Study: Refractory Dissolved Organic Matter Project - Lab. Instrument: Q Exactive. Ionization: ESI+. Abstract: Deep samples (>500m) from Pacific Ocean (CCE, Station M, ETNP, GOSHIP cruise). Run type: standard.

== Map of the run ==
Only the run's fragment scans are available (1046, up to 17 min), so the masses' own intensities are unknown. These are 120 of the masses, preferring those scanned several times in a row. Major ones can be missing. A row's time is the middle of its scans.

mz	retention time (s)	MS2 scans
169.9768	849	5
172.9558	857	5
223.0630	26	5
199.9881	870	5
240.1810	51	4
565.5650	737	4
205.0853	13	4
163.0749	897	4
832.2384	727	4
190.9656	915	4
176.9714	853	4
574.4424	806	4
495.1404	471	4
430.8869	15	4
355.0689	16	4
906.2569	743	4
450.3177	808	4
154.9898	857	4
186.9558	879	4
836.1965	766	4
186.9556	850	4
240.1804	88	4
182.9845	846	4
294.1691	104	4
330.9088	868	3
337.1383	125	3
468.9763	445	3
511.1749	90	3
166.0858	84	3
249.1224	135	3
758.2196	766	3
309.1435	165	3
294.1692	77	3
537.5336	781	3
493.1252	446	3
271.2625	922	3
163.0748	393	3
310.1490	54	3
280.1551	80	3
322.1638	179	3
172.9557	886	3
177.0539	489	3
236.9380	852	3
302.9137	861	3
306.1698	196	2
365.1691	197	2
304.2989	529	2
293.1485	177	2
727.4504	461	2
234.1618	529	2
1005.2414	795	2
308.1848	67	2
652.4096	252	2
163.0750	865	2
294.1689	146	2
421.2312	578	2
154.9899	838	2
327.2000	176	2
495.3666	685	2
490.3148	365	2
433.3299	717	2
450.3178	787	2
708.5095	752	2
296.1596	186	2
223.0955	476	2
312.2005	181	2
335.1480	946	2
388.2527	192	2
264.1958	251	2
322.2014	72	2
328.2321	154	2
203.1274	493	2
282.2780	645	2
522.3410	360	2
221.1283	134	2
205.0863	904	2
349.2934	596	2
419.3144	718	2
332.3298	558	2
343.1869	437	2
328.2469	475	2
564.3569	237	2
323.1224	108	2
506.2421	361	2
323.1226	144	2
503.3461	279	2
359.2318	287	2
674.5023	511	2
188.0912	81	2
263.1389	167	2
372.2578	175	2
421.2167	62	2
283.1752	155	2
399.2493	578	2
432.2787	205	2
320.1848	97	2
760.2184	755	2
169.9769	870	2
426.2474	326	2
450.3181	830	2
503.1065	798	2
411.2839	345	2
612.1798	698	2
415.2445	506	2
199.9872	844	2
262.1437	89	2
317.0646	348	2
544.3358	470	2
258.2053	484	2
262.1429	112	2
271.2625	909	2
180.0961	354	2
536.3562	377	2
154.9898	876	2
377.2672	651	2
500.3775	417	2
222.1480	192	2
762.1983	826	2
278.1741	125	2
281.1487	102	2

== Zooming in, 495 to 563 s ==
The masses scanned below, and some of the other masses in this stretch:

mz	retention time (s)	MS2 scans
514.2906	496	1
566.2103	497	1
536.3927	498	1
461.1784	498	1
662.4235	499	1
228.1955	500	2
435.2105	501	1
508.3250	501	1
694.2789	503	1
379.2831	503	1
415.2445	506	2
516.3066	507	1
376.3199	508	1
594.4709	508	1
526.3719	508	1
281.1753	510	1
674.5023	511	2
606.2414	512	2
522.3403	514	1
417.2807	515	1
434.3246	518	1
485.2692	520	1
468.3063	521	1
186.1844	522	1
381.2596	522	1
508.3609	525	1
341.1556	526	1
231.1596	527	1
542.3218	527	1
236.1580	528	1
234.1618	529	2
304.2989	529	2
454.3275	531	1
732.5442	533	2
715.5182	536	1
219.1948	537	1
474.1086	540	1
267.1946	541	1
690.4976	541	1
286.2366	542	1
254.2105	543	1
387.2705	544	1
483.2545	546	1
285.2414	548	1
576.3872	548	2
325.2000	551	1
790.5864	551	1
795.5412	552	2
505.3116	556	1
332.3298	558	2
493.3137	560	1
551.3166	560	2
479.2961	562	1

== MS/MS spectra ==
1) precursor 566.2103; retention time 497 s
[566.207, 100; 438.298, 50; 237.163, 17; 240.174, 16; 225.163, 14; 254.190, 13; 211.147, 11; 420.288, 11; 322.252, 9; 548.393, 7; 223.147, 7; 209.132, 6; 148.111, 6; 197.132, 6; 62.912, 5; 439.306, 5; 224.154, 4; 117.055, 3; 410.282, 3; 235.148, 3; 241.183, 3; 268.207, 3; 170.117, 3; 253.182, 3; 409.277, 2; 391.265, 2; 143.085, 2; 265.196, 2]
Low-mass fragments fit 170.117 C9H16NO2+, 148.111 C10H14N+, 117.055 C5H9O3+.

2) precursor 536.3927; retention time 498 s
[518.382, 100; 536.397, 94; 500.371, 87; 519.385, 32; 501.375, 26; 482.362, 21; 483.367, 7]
Precursor loses H2O to 518.382, 2 H2O to 500.371, 3 H2O to 482.362.

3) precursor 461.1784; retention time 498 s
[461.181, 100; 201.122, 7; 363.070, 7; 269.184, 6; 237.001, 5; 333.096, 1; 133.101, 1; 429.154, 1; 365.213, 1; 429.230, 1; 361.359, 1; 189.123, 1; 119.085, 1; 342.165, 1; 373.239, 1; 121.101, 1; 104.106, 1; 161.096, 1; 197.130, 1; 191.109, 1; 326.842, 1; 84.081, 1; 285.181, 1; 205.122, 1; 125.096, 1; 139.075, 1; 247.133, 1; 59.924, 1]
Low-mass fragments fit 133.101 C10H13+, 121.101 C9H13+, 119.085 C9H11+, 104.106 C5H14NO+, 84.081 C5H10N+.

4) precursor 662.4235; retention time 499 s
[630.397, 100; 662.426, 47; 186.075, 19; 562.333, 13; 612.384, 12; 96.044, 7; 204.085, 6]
Ion formula probably C37H60NO9+.
Fragment ions: 96.044 = C5H6NO+ | 186.075 = C8H12NO4+ | 204.085 = C8H14NO5+ | 562.333 = C31H48NO8+ | 612.384 = C36H54NO7+ | 630.397 = C36H56NO8+ (loss of CH4O) | 662.426 = C37H60NO9+ precursor

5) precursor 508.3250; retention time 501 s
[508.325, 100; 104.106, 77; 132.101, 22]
[M+H]+ of C28H45NO7; probably CCC=CCC=CCC=CCC=CCC=CCC(=O)OCC(O)COC(OCC[N+](C)(C)C)C(=O)[O-] or a near isomer.
Fragment ions: 104.106 = C5H14NO+ | 132.101 = C6H14NO2+ | 508.325 = C28H46NO7+ precursor

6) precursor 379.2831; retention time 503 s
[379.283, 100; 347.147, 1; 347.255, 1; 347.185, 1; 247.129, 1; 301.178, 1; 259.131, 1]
Ion formula probably C23H39O4+. This scan alone may not settle the call.

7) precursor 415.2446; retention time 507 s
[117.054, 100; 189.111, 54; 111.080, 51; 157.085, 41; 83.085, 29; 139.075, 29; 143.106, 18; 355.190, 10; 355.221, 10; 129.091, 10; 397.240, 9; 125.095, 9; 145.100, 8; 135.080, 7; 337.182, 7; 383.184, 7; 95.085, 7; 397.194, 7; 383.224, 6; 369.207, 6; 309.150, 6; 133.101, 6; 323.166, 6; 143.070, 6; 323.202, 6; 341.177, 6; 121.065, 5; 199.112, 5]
[M+H]+ of C18H39O8P; probably bis(2-butoxyethyl) 2-(3-hydroxybutoxy)ethyl phosphate, CCCCOCCOP(=O)(OCCOCCCC)OCCOCCC(C)O or a near isomer. Likely class: Organic phosphoric acids and derivatives. This scan alone may not settle the call.
Fragment ions: 83.085 = C6H11+ | 95.085 = C7H11+ | 111.080 = C7H11O+ | 117.054 = C5H9O3+ | 121.065 = C8H9O+ | 125.095 = C8H13O+ | 129.091 = C7H13O2+ | 133.101 = C10H13+ | 135.080 = C9H11O+ | 139.075 = C8H11O2+ | 143.070 = C7H11O3+ | 143.106 = C8H15O2+ | 145.100 = C11H13+ | 157.085 = C8H13O3+ | 189.111 = C9H17O4+

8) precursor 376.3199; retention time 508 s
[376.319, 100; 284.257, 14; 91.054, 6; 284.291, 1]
Likely formula C24H42NO2 ([M]+, ion C24H42NO2+).
Structure candidates for C24H42NO2 [M]+, most likely first: C[N+](C)(CCCCCCCCCCCCCCC(=O)O)Cc1ccccc1 (in silico), p=15% | none of these, p=85%
Fragment ions: 91.054 = C7H7+ | 284.257 = C17H34NO2+ (loss of C7H8) | 376.319 = C24H42NO2+ precursor

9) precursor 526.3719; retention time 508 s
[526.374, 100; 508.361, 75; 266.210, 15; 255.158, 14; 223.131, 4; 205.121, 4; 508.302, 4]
Likely formula C29H51NO7 ([M+H]+, ion C29H52NO7+). This scan alone may not settle the call.
Fragment ions: 205.121 = C13H17O2+ | 223.131 = C13H19O3+ | 255.158 = C14H23O4+ | 266.210 = C16H28NO2+ | 508.361 = C29H50NO6+ (loss of H2O) | 526.374 = C29H52NO7+ precursor

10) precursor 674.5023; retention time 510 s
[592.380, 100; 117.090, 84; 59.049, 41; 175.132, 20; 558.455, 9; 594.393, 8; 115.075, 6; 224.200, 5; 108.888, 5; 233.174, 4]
Ion formula probably C33H72NO12+. Likely class: Organooxygen compounds.
Fragment ions: 59.049 = C3H7O+ | 115.075 = C6H11O2+ | 117.090 = C6H13O2+ | 175.132 = C9H19O3+ | 224.200 = C14H26NO+ | 233.174 = C12H25O4+

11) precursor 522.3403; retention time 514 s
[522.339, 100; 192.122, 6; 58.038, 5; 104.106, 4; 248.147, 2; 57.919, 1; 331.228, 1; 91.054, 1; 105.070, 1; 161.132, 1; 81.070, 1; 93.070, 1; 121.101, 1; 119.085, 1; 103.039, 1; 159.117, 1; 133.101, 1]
Low-mass fragments fit 161.132 C12H17+, 159.117 C12H15+, 133.101 C10H13+, 121.101 C9H13+, 119.085 C9H11+, 105.070 C8H9+, 104.106 C5H14NO+, 103.039 C4H7O3+, 93.070 C7H9+, 91.054 C7H7+, 81.070 C6H9+.

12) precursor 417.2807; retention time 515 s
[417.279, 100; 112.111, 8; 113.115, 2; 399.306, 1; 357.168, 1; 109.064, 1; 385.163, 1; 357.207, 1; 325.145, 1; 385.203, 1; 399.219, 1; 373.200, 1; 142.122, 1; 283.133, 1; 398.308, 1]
Ion formula probably C20H42NaO7+. This ion alone may not settle the call.

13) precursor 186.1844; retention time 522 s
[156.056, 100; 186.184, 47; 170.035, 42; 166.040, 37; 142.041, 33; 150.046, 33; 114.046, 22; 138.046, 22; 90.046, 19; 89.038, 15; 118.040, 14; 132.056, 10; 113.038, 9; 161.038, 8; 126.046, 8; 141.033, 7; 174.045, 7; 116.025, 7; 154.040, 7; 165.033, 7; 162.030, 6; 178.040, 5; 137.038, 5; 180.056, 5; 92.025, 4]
No confident match or formula.

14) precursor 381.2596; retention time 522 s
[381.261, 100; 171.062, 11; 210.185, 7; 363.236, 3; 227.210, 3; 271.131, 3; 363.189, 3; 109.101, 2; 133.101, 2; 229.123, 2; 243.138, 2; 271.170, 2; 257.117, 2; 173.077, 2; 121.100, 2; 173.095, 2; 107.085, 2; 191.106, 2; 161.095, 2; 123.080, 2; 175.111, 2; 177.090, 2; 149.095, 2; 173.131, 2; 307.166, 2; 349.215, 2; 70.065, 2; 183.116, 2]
Low-mass fragments fit 173.131 C13H17+, 149.095 C10H13O+, 133.101 C10H13+, 123.080 C8H11O+, 121.100 C9H13+, 109.101 C8H13+, 107.085 C8H11+, 70.065 C4H8N+.

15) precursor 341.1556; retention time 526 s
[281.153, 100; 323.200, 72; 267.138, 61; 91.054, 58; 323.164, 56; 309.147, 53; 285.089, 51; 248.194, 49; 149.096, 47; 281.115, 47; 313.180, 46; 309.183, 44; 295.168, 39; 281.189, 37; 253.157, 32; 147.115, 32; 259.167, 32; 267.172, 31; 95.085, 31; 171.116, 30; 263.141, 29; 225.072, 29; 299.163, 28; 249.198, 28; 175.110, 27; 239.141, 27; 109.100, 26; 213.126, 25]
Ion formula C15H26NaO7+; adduct and structure open. This scan alone may not settle the call.

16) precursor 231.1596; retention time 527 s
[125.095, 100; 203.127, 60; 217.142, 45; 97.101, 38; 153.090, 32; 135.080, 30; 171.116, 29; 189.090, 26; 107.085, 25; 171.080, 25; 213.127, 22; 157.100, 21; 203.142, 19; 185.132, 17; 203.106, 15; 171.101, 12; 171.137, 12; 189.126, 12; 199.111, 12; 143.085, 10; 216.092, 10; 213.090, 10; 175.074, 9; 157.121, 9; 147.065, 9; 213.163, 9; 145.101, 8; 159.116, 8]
Low-mass fragments fit 171.137 C10H19O2+, 171.116 C13H15+, 171.101 C9H15O3+, 159.116 C12H15+, 157.121 C9H17O2+, 157.100 C12H13+, 147.065 C6H11O4+, 125.095 C8H13O+, 97.101 C7H13+.

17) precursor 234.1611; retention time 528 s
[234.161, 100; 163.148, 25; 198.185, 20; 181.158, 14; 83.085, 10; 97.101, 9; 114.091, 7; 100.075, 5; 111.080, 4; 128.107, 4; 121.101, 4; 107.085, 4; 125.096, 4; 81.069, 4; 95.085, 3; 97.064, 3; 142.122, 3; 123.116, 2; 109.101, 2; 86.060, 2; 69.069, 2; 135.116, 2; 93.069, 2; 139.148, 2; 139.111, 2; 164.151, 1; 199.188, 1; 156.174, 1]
Ion formula probably C12H25ClNO+.
Fragment ions: 69.069 = C5H9+ | 81.069 = C6H9+ | 83.085 = C6H11+ | 86.060 = C4H8NO+ | 93.069 = C7H9+ | 95.085 = C7H11+ | 97.064 = C6H9O+ | 97.101 = C7H13+ | 100.075 = C5H10NO+ | 107.085 = C8H11+ | 109.101 = C8H13+ | 111.080 = C7H11O+ | 114.091 = C6H12NO+ | 121.101 = C9H13+ | 123.116 = C9H15+ | 125.096 = C8H13O+ | 128.107 = C7H14NO+ | 139.148 = C10H19+ (loss of C2H6ClNO) | 142.122 = C8H16NO+ (loss of C4H9Cl) | 156.174 = C10H22N+ (loss of C2H3ClO) | 198.185 = C12H24NO+ (loss of HCl) | 234.161 = C12H25ClNO+ precursor

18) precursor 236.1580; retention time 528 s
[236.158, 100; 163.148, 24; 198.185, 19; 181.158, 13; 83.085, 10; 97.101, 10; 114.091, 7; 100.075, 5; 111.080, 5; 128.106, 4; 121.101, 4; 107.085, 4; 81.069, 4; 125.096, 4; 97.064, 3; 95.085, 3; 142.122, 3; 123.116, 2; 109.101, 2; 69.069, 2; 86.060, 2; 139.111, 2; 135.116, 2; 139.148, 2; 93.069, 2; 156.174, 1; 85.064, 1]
Ion formula probably C12H25ClNO+. The selected precursor is its M+2 isotope peak.

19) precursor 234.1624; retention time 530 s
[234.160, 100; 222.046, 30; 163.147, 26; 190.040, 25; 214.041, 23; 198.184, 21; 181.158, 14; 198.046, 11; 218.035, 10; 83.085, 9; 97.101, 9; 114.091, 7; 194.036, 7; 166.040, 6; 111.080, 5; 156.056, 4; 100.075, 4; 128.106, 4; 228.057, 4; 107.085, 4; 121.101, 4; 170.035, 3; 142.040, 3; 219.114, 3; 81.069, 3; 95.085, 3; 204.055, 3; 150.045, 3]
Ion formula probably C12H25ClNO+.

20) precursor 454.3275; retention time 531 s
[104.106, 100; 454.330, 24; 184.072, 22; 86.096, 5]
Probably LPC O-14:0, C22H48NO6P, as [M+H]+.
Fragment ions: 86.096 = C5H12N+ | 104.106 = C5H14NO+ | 184.072 = C5H15NO4P+ | 454.330 = C22H49NO6P+ precursor

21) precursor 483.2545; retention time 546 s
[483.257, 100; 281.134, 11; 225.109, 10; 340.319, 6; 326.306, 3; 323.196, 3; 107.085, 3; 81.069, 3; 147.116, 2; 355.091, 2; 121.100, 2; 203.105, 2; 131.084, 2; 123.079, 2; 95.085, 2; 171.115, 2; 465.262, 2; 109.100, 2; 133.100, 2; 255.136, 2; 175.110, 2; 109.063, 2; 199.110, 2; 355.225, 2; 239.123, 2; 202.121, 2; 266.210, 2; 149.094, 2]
Low-mass fragments fit 147.116 C11H15+, 133.100 C10H13+, 131.084 C10H11+, 121.100 C9H13+, 109.100 C8H13+, 107.085 C8H11+, 95.085 C7H11+, 81.069 C6H9+.

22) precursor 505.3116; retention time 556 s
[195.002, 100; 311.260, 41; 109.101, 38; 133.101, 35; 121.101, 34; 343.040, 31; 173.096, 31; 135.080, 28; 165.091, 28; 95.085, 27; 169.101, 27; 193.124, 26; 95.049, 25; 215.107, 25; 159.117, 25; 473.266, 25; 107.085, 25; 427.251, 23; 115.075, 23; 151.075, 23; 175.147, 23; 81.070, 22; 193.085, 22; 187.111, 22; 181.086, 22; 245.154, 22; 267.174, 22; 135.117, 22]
Low-mass fragments fit 169.101 C13H13+, 159.117 C12H15+, 151.075 C9H11O2+, 135.117 C10H15+, 135.080 C9H11O+, 133.101 C10H13+, 121.101 C9H13+, 115.075 C6H11O2+, 109.101 C8H13+, 107.085 C8H11+, 95.085 C7H11+, 95.049 C6H7O+, 81.070 C6H9+.

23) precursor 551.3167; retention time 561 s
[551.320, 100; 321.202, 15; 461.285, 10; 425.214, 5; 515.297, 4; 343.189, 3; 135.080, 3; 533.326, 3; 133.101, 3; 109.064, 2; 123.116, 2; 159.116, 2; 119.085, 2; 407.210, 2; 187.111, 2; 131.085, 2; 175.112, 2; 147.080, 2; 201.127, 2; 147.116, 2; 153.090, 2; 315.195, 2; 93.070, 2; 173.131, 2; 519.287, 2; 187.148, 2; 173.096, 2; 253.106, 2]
Low-mass fragments fit 159.116 C12H15+, 153.090 C9H13O2+, 147.116 C11H15+, 135.080 C9H11O+, 133.101 C10H13+, 131.085 C10H11+, 123.116 C9H15+, 119.085 C9H11+, 109.064 C7H9O+, 93.070 C7H9+.

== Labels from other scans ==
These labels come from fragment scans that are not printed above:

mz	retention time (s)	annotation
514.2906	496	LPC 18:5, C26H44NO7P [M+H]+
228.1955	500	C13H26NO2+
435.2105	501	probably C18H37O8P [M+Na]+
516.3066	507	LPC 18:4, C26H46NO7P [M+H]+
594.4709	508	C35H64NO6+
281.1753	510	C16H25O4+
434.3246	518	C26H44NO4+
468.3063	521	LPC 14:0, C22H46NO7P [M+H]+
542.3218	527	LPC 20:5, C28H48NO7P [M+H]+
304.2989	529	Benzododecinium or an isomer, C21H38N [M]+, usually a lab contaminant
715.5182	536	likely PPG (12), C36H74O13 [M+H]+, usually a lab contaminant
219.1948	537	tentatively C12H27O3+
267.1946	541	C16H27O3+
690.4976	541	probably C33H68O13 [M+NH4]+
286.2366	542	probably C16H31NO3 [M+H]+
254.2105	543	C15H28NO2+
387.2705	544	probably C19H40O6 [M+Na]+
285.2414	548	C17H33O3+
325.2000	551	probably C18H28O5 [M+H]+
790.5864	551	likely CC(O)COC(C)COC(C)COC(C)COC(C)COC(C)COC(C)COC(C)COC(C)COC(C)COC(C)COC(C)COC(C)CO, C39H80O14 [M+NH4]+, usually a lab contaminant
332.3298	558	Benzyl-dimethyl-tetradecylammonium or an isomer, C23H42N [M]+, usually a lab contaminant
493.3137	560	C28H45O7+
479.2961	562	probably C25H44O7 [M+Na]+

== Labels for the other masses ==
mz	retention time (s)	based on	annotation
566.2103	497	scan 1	unlabelled
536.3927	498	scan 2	unlabelled
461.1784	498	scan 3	unlabelled
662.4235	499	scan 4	tentatively C37H60NO9+
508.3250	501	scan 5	likely CCC=CCC=CCC=CCC=CCC=CCC(=O)OCC(O)COC(OCC[N+](C)(C)C)C(=O)[O-] or an isomer, C28H45NO7 [M+H]+
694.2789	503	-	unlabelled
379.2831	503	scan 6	tentatively C23H39O4+
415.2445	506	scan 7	likely bis(2-butoxyethyl) 2-(3-hydroxybutoxy)ethyl phosphate or an isomer, C18H39O8P [M+H]+, usually a lab contaminant
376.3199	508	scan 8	probably C24H42NO2 [M]+
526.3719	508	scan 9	probably C29H51NO7 [M+H]+
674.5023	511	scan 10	tentatively C33H72NO12+
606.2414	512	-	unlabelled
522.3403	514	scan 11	unlabelled
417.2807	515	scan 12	tentatively C20H42NaO7+
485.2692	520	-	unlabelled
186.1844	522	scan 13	unlabelled
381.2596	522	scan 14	unlabelled
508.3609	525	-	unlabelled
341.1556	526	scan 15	probably C15H26NaO7+
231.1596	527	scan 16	unlabelled
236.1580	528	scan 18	perhaps an isotope peak of C12H25ClNO+
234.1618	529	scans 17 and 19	tentatively C12H25ClNO+
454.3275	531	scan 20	likely LPC O-14:0, C22H48NO6P [M+H]+
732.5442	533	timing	probably [M+NH4]+ of the molecule that gives 715.5182 (likely PPG (12)), usually a lab contaminant
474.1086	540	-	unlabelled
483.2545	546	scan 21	unlabelled
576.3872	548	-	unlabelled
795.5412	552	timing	probably [M+Na]+ of the molecule that gives 790.5864 (C39H80O14), usually a lab contaminant
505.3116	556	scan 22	unlabelled
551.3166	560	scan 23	unlabelled

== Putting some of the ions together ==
- At 536 s, 2 masses probably come from one molecule, likely PPG (12) (C36H74O13), usually a lab contaminant: 715.5182 [M+H]+ and 732.5442 [M+NH4]+.
- At 551 s, 2 masses probably come from one molecule, likely CC(O)COC(C)COC(C)COC(C)COC(C)COC(C)COC(C)COC(C)COC(C)COC(C)COC(C)COC(C)COC(C)CO (C39H80O14), usually a lab contaminant: 790.5864 [M+NH4]+ and 795.5412 [M+Na]+.